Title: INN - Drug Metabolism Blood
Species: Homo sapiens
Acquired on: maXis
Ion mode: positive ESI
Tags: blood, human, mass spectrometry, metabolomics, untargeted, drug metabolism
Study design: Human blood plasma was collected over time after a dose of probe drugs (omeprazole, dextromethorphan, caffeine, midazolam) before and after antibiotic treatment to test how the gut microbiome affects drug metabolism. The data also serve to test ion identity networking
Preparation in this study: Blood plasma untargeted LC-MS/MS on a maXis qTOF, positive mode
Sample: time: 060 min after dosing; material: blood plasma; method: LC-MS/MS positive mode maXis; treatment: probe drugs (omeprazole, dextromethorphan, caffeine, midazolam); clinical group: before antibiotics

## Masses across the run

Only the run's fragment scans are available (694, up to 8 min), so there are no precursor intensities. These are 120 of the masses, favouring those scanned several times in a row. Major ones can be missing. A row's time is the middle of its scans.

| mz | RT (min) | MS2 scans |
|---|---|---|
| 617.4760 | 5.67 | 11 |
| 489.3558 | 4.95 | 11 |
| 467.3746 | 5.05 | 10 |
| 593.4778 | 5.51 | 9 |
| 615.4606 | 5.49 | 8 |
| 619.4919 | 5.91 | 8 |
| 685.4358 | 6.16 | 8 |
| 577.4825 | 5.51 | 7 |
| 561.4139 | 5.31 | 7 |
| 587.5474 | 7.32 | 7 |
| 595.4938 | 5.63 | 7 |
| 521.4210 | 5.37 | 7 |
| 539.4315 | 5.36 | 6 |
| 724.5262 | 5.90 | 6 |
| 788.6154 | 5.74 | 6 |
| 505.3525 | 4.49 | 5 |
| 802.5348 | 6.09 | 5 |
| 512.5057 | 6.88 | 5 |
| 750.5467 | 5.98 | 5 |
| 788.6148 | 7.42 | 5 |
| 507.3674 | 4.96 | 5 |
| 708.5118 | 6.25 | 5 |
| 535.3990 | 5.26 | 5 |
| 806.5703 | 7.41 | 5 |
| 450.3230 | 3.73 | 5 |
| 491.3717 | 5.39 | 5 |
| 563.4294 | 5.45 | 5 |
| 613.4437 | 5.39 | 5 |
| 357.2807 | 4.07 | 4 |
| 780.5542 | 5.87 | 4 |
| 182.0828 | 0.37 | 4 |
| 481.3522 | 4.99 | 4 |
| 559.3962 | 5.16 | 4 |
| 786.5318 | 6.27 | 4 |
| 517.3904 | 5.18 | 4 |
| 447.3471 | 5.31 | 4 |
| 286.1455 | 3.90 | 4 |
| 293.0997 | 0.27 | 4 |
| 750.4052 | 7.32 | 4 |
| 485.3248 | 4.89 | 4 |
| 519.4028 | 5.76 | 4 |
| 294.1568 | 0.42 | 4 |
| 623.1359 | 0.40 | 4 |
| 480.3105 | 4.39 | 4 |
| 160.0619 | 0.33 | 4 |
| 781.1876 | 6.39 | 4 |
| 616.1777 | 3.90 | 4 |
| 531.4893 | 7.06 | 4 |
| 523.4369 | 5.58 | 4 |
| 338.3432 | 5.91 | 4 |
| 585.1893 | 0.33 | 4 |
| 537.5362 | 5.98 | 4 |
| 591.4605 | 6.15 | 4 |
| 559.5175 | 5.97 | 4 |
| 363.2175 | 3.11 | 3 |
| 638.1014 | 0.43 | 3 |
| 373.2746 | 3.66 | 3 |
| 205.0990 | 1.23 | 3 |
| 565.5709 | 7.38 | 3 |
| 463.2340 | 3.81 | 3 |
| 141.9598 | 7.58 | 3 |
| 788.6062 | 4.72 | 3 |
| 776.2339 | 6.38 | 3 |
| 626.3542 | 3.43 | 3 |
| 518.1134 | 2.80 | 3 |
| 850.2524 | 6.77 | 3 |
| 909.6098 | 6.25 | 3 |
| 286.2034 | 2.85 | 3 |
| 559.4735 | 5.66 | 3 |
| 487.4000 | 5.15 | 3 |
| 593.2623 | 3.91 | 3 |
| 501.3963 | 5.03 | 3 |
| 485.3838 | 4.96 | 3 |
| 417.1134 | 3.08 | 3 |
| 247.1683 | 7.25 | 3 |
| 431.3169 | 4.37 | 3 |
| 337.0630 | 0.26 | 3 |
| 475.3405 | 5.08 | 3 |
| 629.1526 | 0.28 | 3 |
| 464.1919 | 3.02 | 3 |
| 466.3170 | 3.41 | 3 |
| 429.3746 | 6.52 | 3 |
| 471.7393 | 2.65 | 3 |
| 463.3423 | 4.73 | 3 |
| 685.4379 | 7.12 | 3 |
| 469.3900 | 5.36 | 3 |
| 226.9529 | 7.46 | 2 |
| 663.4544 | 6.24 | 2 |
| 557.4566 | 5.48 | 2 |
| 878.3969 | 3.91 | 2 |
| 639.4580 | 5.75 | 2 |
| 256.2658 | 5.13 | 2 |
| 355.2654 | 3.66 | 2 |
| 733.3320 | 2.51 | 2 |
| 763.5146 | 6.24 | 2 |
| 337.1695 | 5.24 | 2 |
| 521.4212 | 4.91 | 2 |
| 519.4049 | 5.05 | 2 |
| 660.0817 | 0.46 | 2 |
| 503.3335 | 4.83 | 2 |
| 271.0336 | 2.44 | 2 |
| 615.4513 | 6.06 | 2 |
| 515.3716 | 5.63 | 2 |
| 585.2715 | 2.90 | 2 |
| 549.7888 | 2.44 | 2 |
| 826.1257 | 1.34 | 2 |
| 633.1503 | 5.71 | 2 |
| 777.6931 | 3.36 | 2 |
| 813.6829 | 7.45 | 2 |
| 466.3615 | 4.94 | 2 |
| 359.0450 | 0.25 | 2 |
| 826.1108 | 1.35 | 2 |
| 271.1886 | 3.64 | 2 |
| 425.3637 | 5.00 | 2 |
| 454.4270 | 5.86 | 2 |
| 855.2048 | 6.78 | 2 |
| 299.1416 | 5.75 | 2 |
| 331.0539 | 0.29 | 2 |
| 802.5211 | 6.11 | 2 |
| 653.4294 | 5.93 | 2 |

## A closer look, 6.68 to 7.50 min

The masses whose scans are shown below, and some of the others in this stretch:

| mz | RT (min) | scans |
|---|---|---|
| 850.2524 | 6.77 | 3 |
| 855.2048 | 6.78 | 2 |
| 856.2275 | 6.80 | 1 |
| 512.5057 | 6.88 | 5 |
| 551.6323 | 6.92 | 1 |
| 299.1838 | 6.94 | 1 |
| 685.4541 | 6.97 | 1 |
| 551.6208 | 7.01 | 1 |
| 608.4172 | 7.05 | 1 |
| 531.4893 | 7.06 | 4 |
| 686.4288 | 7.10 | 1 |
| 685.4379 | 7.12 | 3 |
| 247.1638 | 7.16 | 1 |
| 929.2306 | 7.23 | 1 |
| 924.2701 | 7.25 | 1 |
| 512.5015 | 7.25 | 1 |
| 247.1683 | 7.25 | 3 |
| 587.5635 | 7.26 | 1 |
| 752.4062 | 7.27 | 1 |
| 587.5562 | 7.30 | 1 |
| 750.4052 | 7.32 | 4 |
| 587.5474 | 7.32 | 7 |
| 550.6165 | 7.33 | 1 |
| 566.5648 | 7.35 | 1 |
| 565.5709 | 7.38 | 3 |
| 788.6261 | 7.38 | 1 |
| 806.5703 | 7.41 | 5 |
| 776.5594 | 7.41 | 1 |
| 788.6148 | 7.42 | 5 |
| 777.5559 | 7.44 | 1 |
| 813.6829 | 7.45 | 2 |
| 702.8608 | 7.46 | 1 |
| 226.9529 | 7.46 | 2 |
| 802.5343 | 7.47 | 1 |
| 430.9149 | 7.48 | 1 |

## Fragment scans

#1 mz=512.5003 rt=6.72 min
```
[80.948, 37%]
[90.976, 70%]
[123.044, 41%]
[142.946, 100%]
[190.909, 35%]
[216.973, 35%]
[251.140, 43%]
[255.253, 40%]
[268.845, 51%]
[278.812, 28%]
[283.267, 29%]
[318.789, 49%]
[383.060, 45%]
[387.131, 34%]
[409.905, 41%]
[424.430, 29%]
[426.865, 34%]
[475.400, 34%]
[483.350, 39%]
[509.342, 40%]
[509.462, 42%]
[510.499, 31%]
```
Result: Ion formula probably C32H66NO3+. This scan alone may not settle the call.

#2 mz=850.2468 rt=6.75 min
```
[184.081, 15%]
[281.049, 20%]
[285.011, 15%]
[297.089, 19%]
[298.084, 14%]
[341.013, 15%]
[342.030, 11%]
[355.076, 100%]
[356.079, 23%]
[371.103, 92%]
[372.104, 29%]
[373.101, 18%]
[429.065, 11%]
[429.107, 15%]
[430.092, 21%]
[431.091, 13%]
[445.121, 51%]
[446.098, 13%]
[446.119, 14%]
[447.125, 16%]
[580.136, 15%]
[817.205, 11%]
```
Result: Reads as siloxane background ion. This scan alone may not settle the call. (p = 0.90)

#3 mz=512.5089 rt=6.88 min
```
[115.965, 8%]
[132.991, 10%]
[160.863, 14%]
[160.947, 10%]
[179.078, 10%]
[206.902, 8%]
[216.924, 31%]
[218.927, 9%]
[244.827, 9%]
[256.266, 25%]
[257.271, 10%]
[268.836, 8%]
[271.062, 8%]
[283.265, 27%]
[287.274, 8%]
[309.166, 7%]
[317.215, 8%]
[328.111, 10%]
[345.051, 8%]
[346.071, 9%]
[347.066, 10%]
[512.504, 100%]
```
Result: Ion formula probably C32H66NO3+. This scan alone may not settle the call.

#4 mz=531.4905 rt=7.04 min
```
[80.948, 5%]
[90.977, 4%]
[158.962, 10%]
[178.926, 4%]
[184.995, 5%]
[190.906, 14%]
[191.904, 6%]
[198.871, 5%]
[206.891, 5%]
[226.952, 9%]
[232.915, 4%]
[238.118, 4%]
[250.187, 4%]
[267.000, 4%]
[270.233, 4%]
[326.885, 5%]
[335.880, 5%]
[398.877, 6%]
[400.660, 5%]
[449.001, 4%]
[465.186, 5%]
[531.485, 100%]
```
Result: Ion formula probably C32H64N2NaO2+. Another ion of the same compound would help confirm this.

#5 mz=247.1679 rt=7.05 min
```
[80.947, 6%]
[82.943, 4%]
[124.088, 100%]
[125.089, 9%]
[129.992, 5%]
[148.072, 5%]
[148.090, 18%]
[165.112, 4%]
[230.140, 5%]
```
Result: Ion formula probably C16H23O2+. (p = 0.54)

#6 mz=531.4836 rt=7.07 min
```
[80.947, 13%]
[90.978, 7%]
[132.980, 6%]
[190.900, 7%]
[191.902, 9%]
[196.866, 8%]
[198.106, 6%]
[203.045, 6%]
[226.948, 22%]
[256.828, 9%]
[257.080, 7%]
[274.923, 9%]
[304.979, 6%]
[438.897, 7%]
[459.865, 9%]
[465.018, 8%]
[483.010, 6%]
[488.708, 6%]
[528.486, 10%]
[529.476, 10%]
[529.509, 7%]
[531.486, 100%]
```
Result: The ion is C32H64N2NaO2+. Another ion of the same compound would help confirm this.

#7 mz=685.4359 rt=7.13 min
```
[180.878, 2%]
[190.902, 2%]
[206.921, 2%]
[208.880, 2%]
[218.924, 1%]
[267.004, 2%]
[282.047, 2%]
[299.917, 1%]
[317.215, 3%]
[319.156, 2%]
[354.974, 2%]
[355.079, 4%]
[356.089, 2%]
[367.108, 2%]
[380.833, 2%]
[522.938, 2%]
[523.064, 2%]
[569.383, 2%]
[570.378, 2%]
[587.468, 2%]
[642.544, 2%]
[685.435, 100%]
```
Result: Reads as siloxane background ion. This scan alone may not settle the call. (p = 0.92)

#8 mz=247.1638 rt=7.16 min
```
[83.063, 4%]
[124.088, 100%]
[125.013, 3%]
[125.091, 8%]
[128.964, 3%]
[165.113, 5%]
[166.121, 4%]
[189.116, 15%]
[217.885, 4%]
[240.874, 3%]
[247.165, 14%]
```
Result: The ion is C12H19N6+. This scan alone may not settle the call. (p = 0.93).
Peaks:
- 124.088 C6H10N3+
- 165.113 C8H13N4+ (C4H6N2 lost)
- 247.165 precursor

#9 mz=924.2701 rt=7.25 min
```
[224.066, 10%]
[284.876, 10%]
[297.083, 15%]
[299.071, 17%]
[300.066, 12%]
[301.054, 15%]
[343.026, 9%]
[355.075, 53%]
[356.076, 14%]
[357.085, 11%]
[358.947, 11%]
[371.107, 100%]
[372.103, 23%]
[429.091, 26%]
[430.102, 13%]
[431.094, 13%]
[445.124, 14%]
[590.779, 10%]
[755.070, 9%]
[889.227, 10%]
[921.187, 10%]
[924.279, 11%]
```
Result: Reads as siloxane background ion. This scan alone may not settle the call. (p = 0.93)

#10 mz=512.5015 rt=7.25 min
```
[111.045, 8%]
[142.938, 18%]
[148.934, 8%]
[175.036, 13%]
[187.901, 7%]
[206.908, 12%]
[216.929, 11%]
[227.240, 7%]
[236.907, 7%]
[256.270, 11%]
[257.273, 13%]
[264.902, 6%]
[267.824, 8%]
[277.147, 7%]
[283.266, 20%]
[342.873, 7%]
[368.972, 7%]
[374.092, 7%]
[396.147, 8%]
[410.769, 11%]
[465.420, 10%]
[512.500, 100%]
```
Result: Ion formula probably C32H66NO3+. This scan alone may not settle the call.

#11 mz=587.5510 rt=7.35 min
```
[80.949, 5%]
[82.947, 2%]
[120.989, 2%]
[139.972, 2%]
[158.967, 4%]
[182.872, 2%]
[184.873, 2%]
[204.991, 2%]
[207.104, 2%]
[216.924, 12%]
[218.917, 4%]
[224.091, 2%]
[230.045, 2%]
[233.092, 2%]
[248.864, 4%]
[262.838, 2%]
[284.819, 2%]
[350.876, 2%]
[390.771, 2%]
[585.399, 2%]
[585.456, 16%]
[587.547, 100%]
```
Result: The ion is C36H72N2NaO2+. Another ion of the same compound would help confirm this.

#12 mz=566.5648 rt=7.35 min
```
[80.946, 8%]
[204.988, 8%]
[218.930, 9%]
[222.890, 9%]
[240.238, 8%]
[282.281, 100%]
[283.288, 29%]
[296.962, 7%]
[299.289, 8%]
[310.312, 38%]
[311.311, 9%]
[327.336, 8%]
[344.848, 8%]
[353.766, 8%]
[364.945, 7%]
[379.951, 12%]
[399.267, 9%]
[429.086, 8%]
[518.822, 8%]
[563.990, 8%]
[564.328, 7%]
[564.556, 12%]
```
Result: Ion formula probably C36H73N2O2+. What was isolated is the M+1 isotope of that ion. (p = 0.54)

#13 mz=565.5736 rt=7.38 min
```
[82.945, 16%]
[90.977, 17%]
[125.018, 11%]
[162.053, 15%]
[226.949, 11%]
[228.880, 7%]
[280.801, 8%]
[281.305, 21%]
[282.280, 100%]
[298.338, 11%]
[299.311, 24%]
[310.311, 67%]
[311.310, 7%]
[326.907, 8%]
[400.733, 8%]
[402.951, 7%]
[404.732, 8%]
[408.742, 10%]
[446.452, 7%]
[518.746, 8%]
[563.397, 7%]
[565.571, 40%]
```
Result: Tentatively N-[2-(hexadecanoylamino)ethyl]octadecanamide, CCCCCCCCCCCCCCCCCC(=O)NCCNC(=O)CCCCCCCCCCCCCCC or a related isomer (C36H72N2O2, [M+H]+). This scan alone may not settle the call. (p = 0.69).
Peaks:
- 282.280 C18H36NO+
- 310.311 C20H40NO+
- 565.571 precursor

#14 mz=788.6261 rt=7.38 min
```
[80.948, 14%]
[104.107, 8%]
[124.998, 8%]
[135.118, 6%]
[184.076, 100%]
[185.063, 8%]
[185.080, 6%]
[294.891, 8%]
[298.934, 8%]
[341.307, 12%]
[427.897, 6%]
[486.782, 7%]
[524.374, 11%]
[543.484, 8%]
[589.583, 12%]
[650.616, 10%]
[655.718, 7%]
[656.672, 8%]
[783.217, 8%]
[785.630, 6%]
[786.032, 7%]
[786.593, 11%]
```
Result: Likely formula C44H86NO8P ([M+H]+, ion C44H87NO8P+). This scan alone may not settle the call. (p = 0.70).
Peaks:
- 104.107 C5H14NO+
- 135.118 C10H15+
- 184.076 C12H10NO+
- 341.307 C21H41O3+
- 524.374 C26H55NO7P+

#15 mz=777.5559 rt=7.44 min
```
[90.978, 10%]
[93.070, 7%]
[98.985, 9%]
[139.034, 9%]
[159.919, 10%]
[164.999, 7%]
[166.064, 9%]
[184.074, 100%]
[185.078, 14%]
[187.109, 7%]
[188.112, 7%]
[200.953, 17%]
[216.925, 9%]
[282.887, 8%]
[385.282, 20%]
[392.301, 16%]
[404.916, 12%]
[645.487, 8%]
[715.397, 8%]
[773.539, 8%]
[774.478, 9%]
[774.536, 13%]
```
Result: Ion formula probably C45H79NO7P+.

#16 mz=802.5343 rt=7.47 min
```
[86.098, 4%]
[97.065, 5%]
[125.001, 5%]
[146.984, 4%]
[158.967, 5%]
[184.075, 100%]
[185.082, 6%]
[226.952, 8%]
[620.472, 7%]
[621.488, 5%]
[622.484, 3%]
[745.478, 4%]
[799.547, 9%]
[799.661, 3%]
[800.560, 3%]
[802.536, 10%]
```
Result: Likely formula C46H76NO8P ([M+H]+, ion C46H77NO8P+). (p = 0.75).
Peaks:
- 86.098 C5H12N+
- 97.065 C6H9O+
- 125.001 C2H6O4P+
- 146.984 C4H4O4P+
- 185.082 C9H13O4+
- 745.478 C43H70O8P+ (C3H7N lost)
- 802.536 precursor

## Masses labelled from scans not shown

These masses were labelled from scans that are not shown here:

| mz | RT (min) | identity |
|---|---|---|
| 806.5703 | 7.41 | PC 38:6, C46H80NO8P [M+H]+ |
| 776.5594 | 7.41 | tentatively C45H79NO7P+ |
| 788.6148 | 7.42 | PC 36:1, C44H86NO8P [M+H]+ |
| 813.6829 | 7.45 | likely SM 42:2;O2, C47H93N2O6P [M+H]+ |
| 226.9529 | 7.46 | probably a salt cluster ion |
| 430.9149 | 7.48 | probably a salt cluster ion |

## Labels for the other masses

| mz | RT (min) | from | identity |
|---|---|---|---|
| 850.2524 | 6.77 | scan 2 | probably a siloxane background ion |
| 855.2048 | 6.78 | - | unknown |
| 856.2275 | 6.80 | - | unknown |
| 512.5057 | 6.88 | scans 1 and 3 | tentatively C32H66NO3+ |
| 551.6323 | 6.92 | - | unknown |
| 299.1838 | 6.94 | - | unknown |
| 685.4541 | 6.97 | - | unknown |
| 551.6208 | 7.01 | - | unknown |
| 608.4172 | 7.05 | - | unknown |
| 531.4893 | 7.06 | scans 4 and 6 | tentatively C32H64N2NaO2+ |
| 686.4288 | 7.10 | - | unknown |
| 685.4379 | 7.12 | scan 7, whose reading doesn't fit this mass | unknown |
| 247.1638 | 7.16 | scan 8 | probably C12H19N6+ |
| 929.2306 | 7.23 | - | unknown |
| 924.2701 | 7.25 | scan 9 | probably a siloxane background ion |
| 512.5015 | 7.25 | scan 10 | tentatively C32H66NO3+ |
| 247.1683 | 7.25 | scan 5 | tentatively C16H23O2+ |
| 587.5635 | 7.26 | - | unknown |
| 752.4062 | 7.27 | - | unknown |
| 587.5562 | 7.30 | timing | probably [M+Na]+ of the molecule that gives 565.5709 (tentatively N-[2-(hexadecanoylamino)ethyl]octadecanamide or an isomer), usually a lab contaminant |
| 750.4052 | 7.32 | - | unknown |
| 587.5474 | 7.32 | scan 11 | probably C36H72N2NaO2+ |
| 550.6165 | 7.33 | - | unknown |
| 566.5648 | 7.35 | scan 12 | perhaps an isotope peak of C36H73N2O2+ |
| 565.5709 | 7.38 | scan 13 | tentatively N-[2-(hexadecanoylamino)ethyl]octadecanamide or an isomer, C36H72N2O2 [M+H]+, usually a lab contaminant |
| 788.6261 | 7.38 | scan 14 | probably C44H86NO8P [M+H]+ |
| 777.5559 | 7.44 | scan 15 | perhaps an isotope peak of C45H79NO7P+ |
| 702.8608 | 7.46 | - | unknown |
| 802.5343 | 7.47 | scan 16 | probably C46H76NO8P [M+H]+ |

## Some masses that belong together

- At 7.38 min, 2 masses probably come from one molecule, tentatively N-[2-(hexadecanoylamino)ethyl]octadecanamide or an isomer (C36H72N2O2), usually a lab contaminant: 565.5709 [M+H]+ and 587.5562 [M+Na]+.